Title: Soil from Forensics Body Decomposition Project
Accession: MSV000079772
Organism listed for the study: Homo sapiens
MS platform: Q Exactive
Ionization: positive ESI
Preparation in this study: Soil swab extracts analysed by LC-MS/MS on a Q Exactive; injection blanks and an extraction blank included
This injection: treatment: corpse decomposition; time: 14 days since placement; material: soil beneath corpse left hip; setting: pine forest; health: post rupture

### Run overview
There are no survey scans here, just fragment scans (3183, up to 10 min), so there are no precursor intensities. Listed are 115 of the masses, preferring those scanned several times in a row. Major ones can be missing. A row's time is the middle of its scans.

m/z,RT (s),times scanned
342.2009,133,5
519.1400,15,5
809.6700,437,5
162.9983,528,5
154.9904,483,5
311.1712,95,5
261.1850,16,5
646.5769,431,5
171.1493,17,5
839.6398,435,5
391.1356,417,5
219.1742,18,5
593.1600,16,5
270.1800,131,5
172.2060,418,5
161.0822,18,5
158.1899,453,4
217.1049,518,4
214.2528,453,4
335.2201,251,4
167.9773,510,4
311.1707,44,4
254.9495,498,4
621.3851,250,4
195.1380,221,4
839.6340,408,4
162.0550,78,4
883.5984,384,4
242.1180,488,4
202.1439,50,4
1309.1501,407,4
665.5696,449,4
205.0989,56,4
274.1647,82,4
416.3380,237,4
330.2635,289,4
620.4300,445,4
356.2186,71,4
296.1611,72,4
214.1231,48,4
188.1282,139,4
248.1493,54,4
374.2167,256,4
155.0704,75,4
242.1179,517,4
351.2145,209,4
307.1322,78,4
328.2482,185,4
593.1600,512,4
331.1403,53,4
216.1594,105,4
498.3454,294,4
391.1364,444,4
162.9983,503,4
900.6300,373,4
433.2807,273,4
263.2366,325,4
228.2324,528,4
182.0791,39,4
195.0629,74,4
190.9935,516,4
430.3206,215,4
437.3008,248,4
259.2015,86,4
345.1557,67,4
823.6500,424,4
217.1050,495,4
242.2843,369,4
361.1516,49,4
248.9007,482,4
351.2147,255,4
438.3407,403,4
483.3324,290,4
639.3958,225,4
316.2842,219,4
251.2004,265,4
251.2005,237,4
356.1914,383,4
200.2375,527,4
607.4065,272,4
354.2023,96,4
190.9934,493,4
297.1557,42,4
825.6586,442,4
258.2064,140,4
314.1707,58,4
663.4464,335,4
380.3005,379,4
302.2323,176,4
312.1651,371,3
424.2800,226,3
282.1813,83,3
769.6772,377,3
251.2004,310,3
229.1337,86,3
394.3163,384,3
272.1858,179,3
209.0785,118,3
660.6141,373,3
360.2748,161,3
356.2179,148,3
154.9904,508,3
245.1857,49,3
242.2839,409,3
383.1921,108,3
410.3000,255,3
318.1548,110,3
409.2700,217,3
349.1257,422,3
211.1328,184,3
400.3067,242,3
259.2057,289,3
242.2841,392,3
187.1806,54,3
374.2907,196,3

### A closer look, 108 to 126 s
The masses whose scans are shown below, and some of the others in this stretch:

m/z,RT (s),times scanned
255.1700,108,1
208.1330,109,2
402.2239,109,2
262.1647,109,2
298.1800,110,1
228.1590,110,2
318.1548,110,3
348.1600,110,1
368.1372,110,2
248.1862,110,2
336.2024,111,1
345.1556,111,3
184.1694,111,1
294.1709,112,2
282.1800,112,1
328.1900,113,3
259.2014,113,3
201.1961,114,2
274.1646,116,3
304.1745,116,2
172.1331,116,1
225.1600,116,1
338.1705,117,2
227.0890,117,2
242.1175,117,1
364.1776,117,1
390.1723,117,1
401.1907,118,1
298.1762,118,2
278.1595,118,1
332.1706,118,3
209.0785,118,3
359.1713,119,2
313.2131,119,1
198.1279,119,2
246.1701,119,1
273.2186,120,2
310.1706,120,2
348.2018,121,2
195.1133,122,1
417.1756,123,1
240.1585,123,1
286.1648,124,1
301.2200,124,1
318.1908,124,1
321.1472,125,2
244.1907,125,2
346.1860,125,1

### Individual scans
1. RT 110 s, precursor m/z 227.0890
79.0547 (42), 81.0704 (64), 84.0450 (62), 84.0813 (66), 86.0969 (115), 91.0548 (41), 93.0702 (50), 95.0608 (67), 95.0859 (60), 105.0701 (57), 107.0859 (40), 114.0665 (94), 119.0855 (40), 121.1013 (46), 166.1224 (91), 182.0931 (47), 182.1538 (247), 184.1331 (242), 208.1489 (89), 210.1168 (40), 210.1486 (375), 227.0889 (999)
By mass alone: 114.0665 C4H8N3O+, 95.0859 C7H11+, 95.0608 C5H7N2+, 91.0548 C7H7+, 84.0813 C5H10N+, 84.0450 C4H6NO+, 81.0704 C6H9+. Formula: undetermined. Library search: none.

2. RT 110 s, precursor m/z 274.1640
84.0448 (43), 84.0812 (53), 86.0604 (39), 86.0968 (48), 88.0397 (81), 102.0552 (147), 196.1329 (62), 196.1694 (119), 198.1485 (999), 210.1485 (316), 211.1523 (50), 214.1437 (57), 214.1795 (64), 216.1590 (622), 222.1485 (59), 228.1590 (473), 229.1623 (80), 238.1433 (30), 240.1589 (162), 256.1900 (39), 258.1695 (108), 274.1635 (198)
C13H24NO5+; most likely C13H23NO5 as [M+H]+. No structure assigned. Confidence 0.83.
Annotated peaks: 84.0448 C4H6NO+; 84.0812 C5H10N+; 86.0968 C5H12N+; 88.0397 C3H6NO2+; 102.0552 C4H8NO2+; 196.1329 C11H18NO2+; 196.1694 C12H22NO+; 198.1485 C11H20NO2+; 210.1485 C12H20NO2+; 214.1437 C11H20NO3+; 216.1590 C11H22NO3+; 228.1590 C12H22NO3+; 274.1635 C13H24NO5+ precursor

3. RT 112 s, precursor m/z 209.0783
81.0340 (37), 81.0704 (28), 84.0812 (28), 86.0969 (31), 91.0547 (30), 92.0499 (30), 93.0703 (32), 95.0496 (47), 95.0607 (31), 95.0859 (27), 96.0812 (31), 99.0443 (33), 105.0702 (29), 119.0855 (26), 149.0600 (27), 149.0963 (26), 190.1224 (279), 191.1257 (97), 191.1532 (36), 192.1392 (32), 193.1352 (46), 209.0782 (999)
By mass alone: 99.0443 C5H7O2+, 95.0859 C7H11+, 95.0496 C6H7O+, 93.0703 C7H9+, 92.0499 C6H6N+, 81.0704 C6H9+, 81.0340 C5H5O+. Formula: undetermined. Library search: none.

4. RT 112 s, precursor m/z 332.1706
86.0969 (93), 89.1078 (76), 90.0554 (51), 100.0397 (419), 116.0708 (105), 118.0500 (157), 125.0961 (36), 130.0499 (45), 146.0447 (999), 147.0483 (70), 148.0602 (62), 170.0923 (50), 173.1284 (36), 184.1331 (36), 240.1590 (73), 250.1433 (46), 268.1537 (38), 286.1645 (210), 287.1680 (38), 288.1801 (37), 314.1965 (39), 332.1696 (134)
C15H26NO7+; most likely C15H25NO7 as [M+H]+. No structure assigned. Confidence 0.77. Likely class: Carboxylic acids and derivatives.
Annotated peaks: 86.0969 C5H12N+; 90.0554 C3H8NO2+; 100.0397 C4H6NO2+; 116.0708 C5H10NO2+; 118.0500 C4H8NO3+; 130.0499 C5H8NO3+; 146.0447 C5H8NO4+; 148.0602 C5H10NO4+; 240.1590 C13H22NO3+; 250.1433 C14H20NO3+; 286.1645 C14H24NO5+; 332.1696 C15H26NO7+ precursor

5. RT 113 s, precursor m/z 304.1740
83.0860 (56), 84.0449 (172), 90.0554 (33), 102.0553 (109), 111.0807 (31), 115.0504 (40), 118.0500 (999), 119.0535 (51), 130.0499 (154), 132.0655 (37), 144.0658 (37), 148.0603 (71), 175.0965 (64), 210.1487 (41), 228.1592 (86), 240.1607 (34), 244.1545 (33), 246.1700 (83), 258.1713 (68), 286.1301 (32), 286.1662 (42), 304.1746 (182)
C14H26NO6+; most likely C14H25NO6 as [M+H]+. No structure assigned. Confidence 0.83.
Annotated peaks: 83.0860 C6H11+; 84.0449 C4H6NO+; 102.0553 C4H8NO2+; 118.0500 C4H8NO3+; 130.0499 C5H8NO3+; 148.0603 C5H10NO4+; 175.0965 C8H15O4+; 210.1487 C12H20NO2+; 228.1592 C12H22NO3+; 246.1700 C12H24NO4+; 258.1713 C13H24NO4+; 286.1662 C14H24NO5+; 304.1746 C14H26NO6+ precursor

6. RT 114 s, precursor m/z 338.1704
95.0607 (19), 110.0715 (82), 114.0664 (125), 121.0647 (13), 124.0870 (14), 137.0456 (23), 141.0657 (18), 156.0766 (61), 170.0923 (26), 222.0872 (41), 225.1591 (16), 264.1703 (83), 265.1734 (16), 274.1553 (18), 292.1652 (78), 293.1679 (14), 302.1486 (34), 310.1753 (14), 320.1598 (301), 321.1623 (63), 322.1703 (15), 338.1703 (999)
Tentative composition C16H24N3O5+. The call may need more than this one scan. Confidence 0.51.
Annotated peaks: 95.0607 C5H7N2+; 110.0715 C5H8N3+; 114.0664 C4H8N3O+; 121.0647 C8H9O+; 124.0870 C6H10N3+; 137.0456 C4H9O5+; 141.0657 C6H9N2O2+; 156.0766 C6H10N3O2+; 170.0923 C7H12N3O2+; 222.0872 C10H12N3O3+; 264.1703 C14H22N3O2+; 274.1553 C15H20N3O2+; 292.1652 C15H22N3O3+; 320.1598 C16H22N3O4+; 338.1703 C16H24N3O5+ precursor

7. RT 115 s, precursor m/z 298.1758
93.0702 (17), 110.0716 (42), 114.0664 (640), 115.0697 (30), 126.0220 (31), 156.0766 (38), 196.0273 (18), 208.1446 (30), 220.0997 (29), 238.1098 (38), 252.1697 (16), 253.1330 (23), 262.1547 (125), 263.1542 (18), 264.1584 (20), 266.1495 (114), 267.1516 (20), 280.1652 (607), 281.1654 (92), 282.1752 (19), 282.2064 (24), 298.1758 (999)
C14H24N3O4+ fits the precursor's mass; [M+H]+ of C14H23N3O4. Structure not assigned.
Annotated peaks: 110.0716 C5H8N3+; 114.0664 C4H8N3O+; 156.0766 C6H10N3O2+; 208.1446 C11H18N3O+; 262.1547 C14H20N3O2+; 266.1495 C13H20N3O3+; 280.1652 C14H22N3O3+; 298.1758 C14H24N3O4+ precursor

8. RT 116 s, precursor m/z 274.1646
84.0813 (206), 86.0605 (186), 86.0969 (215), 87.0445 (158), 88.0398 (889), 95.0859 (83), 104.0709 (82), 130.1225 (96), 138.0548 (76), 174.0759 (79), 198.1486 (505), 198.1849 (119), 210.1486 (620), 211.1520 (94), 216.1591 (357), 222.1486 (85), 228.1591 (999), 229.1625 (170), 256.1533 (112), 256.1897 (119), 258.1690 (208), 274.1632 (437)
C13H24NO5+; most likely C13H23NO5 as [M+H]+. No structure assigned. Confidence 0.83.
Annotated peaks: 84.0813 C5H10N+; 86.0605 C4H8NO+; 86.0969 C5H12N+; 87.0445 C4H7O2+; 88.0398 C3H6NO2+; 95.0859 C7H11+; 104.0709 C4H10NO2+; 130.1225 C7H16NO+; 138.0548 C7H8NO2+; 174.0759 C7H12NO4+; 198.1486 C11H20NO2+; 210.1486 C12H20NO2+; 216.1591 C11H22NO3+; 228.1591 C12H22NO3+; 274.1632 C13H24NO5+ precursor

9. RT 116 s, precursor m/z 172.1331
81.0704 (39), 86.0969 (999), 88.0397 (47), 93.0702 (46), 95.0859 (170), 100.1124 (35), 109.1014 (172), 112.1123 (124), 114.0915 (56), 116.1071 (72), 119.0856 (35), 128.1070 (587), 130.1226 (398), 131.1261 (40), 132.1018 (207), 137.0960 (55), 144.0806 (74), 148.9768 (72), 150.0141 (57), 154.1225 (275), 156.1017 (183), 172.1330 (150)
The ion is C9H18NO2+. May be an in-source fragment. Confidence 0.96.
Annotated peaks: 86.0969 C5H12N+; 88.0397 C3H6NO2+; 93.0702 C7H9+; 95.0859 C7H11+; 109.1014 C8H13+; 112.1123 C7H14N+; 114.0915 C6H12NO+; 116.1071 C6H14NO+; 128.1070 C7H14NO+; 130.1226 C7H16NO+; 132.1018 C6H14NO2+; 137.0960 C9H13O+; 154.1225 C9H16NO+; 156.1017 C8H14NO2+; 172.1330 C9H18NO2+ precursor

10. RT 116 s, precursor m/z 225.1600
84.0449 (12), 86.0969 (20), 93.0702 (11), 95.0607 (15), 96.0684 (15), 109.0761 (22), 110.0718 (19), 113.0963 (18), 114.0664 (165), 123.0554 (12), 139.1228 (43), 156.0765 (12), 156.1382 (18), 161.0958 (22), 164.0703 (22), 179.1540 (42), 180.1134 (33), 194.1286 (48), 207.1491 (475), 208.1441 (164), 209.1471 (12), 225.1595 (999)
C12H21N2O2+; most likely C12H20N2O2 as [M+H]+. No structure assigned. This scan alone may not settle the call. Confidence 0.90.
Chance of each structure for C12H20N2O2 [M+H]+: 0.14 8-(1-methylimidazol-2-yl)octanoic acid, Cn1ccnc1CCCCCCCC(=O)O; 0.86 other
Annotated peaks: 86.0969 C5H12N+; 109.0761 C6H9N2+; 139.1228 C8H15N2+; 161.0958 C11H13O+; 179.1540 C11H19N2+; 207.1491 C12H19N2O+; 225.1595 C12H21N2O2+ precursor

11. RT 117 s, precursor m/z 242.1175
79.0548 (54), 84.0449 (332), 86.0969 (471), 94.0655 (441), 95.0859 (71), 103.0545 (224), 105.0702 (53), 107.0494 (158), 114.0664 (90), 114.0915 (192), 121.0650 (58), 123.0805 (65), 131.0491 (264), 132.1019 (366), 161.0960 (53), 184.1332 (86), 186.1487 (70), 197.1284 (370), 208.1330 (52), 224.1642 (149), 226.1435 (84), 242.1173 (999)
Tentative composition C15H16NO2+.

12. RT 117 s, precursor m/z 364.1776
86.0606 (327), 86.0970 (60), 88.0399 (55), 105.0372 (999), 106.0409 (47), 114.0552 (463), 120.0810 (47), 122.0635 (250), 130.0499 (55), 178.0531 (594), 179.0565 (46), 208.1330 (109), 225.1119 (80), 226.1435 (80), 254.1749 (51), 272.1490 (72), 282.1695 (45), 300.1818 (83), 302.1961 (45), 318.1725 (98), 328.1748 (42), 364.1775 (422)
Tentative formulas, best first: C16H30NO6S+ 0.57. If right, neutral C16H29NO6S, [M+H]+. If C16H30NO6S+: assigned product ions: 328.1748 C16H26NO6+, 318.1725 C15H28NO4S+, 302.1961 C15H28NO5+, 300.1818 C15H26NO5+, 282.1695 C15H24NO4+, 272.1490 C13H22NO5+, 254.1749 C14H24NO3+, 226.1435 C12H20NO3+, 225.1119 C12H17O4+, 208.1330 C12H18NO2+, 178.0531 C6H12NO3S+, 130.0499 C5H8NO3+, 122.0635 C4H12NOS+, 120.0810 C8H10N+, 114.0552 C5H8NO2+, 105.0372 C4H9OS+, 88.0399 C3H6NO2+, 86.0970 C5H12N+, 86.0606 C4H8NO+. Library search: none.

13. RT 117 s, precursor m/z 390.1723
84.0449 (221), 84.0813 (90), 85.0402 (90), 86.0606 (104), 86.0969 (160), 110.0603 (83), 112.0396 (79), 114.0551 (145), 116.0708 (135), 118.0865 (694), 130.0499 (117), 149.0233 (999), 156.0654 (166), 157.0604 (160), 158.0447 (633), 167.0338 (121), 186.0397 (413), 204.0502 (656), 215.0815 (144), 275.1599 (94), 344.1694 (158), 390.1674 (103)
By mass alone: 157.0604 C6H9N2O3+, 130.0499 C5H8NO3+, 118.0865 C5H12NO2+, 116.0708 C5H10NO2+, 114.0551 C5H8NO2+, 112.0396 C5H6NO2+, 110.0603 C6H8NO+, 86.0969 C5H12N+, 86.0606 C4H8NO+, 85.0402 C3H5N2O+, 84.0813 C5H10N+, 84.0449 C4H6NO+. Formula: undetermined. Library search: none.

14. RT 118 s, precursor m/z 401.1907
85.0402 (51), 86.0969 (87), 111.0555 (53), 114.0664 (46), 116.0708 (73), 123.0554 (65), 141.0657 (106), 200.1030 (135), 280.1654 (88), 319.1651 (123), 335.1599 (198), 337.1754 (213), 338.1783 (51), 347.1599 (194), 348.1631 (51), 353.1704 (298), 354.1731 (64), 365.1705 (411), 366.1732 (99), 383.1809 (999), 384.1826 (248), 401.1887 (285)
Precursor loses H2O to 383.1809, 2 H2O to 365.1705, 3 H2O to 347.1599, CH2O2 + H2O to 337.1754. Tentative formulas, best first: C18H29N2O8+ 0.59. If right, neutral C18H28N2O8, [M+H]+. If C18H29N2O8+: assigned ions: 383.1809 C18H27N2O7+, 365.1705 C18H25N2O6+, 353.1704 C17H25N2O6+, 347.1599 C18H23N2O5+, 337.1754 C17H25N2O5+, 335.1599 C17H23N2O5+, 319.1651 C17H23N2O4+, 141.0657 C6H9N2O2+, 123.0554 C6H7N2O+, 116.0708 C5H10NO2+, 111.0555 C5H7N2O+, 86.0969 C5H12N+, 85.0402 C3H5N2O+. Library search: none.

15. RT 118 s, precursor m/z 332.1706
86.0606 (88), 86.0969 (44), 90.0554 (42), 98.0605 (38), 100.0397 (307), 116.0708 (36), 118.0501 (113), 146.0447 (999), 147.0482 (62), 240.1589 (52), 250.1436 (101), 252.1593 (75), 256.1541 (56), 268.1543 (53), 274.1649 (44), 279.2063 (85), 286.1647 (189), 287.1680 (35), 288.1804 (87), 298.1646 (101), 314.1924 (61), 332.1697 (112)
C15H26NO7+; most likely C15H25NO7 as [M+H]+. No structure assigned. Confidence 0.76. Likely class: Carboxylic acids and derivatives.
Annotated peaks: 86.0606 C4H8NO+; 86.0969 C5H12N+; 90.0554 C3H8NO2+; 100.0397 C4H6NO2+; 118.0501 C4H8NO3+; 146.0447 C5H8NO4+; 240.1589 C13H22NO3+; 250.1436 C14H20NO3+; 252.1593 C14H22NO3+; 256.1541 C13H22NO4+; 268.1543 C14H22NO4+; 274.1649 C13H24NO5+; 286.1647 C14H24NO5+; 288.1804 C14H26NO5+; 332.1697 C15H26NO7+ precursor

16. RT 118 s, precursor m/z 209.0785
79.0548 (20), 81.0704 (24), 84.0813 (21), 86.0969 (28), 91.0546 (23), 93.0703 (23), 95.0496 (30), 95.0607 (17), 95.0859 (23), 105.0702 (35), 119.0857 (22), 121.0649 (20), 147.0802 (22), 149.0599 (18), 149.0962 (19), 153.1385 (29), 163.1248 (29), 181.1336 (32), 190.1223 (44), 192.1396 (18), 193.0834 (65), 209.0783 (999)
By mass alone: 95.0859 C7H11+, 95.0496 C6H7O+, 93.0703 C7H9+, 81.0704 C6H9+, 79.0548 C6H7+. Formula: undetermined. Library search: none.

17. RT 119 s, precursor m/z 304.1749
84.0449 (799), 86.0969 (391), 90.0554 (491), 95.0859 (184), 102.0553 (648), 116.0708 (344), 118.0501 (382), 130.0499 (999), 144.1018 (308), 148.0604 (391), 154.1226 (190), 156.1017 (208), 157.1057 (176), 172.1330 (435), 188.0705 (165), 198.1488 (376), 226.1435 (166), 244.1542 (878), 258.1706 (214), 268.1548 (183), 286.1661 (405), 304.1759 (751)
C14H26NO6+; most likely C14H25NO6 as [M+H]+. No structure assigned. Confidence 0.97. Likely class: Carboxylic acids and derivatives.
Annotated peaks: 84.0449 C4H6NO+; 86.0969 C5H12N+; 90.0554 C3H8NO2+; 95.0859 C7H11+; 102.0553 C4H8NO2+; 116.0708 C5H10NO2+; 118.0501 C4H8NO3+; 130.0499 C5H8NO3+; 144.1018 C7H14NO2+; 148.0604 C5H10NO4+; 154.1226 C9H16NO+; 156.1017 C8H14NO2+; 172.1330 C9H18NO2+; 188.0705 C11H10NO2+; 198.1488 C11H20NO2+; 226.1435 C12H20NO3+; 244.1542 C12H22NO4+; 258.1706 C13H24NO4+; 268.1548 C14H22NO4+; 286.1661 C14H24NO5+; 304.1759 C14H26NO6+ precursor

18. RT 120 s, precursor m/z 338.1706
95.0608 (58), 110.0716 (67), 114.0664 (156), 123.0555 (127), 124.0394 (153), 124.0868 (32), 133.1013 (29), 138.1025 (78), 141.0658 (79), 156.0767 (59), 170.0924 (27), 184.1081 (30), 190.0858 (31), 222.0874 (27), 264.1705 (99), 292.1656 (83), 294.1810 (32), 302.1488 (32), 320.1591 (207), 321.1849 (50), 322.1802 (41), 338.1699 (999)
Tentative composition C16H24N3O5+. The call may need more than this one scan. Confidence 0.64.
Annotated peaks: 95.0608 C5H7N2+; 110.0716 C5H8N3+; 114.0664 C4H8N3O+; 123.0555 C6H7N2O+; 124.0394 C6H6NO2+; 124.0868 C6H10N3+; 138.1025 C7H12N3+; 141.0658 C6H9N2O2+; 156.0767 C6H10N3O2+; 170.0924 C7H12N3O2+; 184.1081 C8H14N3O2+; 190.0858 C11H12NO2+; 222.0874 C10H12N3O3+; 264.1705 C14H22N3O2+; 292.1656 C15H22N3O3+; 294.1810 C15H24N3O3+; 338.1699 C16H24N3O5+ precursor

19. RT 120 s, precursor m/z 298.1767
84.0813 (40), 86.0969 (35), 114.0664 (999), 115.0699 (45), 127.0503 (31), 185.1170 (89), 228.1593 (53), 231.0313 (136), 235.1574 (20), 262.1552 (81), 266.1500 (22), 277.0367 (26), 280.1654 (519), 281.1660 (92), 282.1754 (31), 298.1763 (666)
Tentative formulas, best first: C14H24N3O4+ 0.78. If right, neutral C14H23N3O4, [M+H]+. If C14H24N3O4+: peaks explained: 280.1654 C14H22N3O3+, 262.1552 C14H20N3O2+, 228.1593 C12H22NO3+, 185.1170 C10H17O3+, 114.0664 C4H8N3O+, 84.0813 C5H10N+. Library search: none.

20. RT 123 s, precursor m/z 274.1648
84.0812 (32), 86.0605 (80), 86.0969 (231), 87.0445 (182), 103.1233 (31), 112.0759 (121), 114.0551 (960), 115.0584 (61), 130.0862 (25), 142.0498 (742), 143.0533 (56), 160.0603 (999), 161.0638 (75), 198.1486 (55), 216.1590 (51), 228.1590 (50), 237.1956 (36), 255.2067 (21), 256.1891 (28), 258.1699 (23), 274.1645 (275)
C13H24NO5+; most likely C13H23NO5 as [M+H]+. No structure assigned. Confidence 0.98. Likely class: Carboxylic acids and derivatives.
Chance of each structure for C13H23NO5 [M+H]+: 0.21 CCCCCC(=O)CC(NCCCC(=O)O)C(=O)O (in silico); 0.79 other
Annotated peaks: 86.0605 C4H8NO+; 86.0969 C5H12N+; 87.0445 C4H7O2+; 112.0759 C6H10NO+; 114.0551 C5H8NO2+; 142.0498 C6H8NO3+; 160.0603 C6H10NO4+; 198.1486 C11H20NO2+; 216.1590 C11H22NO3+; 228.1590 C12H22NO3+; 274.1645 C13H24NO5+ precursor

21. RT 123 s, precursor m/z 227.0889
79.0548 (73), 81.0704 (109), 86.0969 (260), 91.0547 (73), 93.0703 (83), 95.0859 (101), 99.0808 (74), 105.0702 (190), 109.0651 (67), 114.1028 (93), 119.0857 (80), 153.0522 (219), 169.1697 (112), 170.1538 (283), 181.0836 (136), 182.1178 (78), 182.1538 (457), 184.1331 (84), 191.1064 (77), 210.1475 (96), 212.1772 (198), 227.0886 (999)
Precursor loses CH2O2 to 181.0836. By mass alone: 114.1028 C5H12N3+, 99.0808 C6H11O+, 95.0859 C7H11+, 91.0547 C7H7+, 81.0704 C6H9+. Formula: undetermined. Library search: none.

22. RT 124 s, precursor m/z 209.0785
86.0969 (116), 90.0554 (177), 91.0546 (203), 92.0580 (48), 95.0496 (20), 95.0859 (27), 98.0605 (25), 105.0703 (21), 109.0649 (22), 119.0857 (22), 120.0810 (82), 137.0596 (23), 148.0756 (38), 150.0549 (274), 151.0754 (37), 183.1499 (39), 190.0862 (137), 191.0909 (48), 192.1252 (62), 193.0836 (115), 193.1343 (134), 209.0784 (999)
By mass alone: 109.0649 C7H9O+, 95.0859 C7H11+, 95.0496 C6H7O+, 90.0554 C3H8NO2+. Formula: undetermined. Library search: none.

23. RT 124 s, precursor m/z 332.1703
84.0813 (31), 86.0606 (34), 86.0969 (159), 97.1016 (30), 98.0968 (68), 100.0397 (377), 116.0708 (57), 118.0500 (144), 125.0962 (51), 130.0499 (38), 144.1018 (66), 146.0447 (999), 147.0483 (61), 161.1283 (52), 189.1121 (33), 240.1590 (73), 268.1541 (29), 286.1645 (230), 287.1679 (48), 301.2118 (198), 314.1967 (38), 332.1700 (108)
C15H26NO7+; most likely C15H25NO7 as [M+H]+. No structure assigned. Confidence 0.75. Likely class: Carboxylic acids and derivatives.
Annotated peaks: 86.0969 C5H12N+; 98.0968 C6H12N+; 100.0397 C4H6NO2+; 116.0708 C5H10NO2+; 118.0500 C4H8NO3+; 144.1018 C7H14NO2+; 146.0447 C5H8NO4+; 240.1590 C13H22NO3+; 286.1645 C14H24NO5+; 332.1700 C15H26NO7+ precursor

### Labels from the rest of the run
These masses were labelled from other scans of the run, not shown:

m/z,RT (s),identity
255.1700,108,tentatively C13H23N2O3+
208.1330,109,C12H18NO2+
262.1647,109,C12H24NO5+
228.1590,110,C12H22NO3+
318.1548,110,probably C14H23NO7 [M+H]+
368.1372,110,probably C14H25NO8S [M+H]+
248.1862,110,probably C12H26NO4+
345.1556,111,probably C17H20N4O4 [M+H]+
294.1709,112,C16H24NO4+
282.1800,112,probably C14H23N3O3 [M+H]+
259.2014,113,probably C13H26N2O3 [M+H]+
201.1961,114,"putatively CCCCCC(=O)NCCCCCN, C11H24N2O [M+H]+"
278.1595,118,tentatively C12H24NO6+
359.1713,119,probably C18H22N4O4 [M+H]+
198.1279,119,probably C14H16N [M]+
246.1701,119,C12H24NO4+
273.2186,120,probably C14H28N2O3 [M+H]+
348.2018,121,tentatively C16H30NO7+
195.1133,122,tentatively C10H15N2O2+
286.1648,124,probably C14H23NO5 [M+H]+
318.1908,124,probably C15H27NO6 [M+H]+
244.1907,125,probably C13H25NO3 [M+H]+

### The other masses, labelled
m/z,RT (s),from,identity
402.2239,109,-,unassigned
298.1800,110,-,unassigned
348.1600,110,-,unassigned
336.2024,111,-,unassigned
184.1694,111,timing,probably [M+H-NH3]+ of the molecule that gives 201.1961 (putatively CCCCCC(=O)NCCCCCN)
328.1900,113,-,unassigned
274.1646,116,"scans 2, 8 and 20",probably C13H23NO5 [M+H]+
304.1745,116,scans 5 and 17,probably C14H25NO6 [M+H]+
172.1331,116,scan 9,C9H18NO2+
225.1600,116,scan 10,probably C12H20N2O2 [M+H]+
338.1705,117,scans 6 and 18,tentatively C16H24N3O5+
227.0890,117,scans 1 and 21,unassigned
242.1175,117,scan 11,tentatively C15H16NO2+
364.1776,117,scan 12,unassigned
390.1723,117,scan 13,unassigned
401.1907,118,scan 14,unassigned
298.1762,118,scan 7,probably C14H23N3O4 [M+H]+
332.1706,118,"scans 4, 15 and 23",probably C15H25NO7 [M+H]+
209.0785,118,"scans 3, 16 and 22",unassigned
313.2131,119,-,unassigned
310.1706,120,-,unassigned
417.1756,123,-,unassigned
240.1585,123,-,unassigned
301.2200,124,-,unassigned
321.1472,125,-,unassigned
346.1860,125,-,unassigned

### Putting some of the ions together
- At 114 s, 2 masses probably come from one molecule, putatively CCCCCC(=O)NCCCCCN (C11H24N2O): 201.1961 [M+H]+ and 184.1694 [M+H-NH3]+.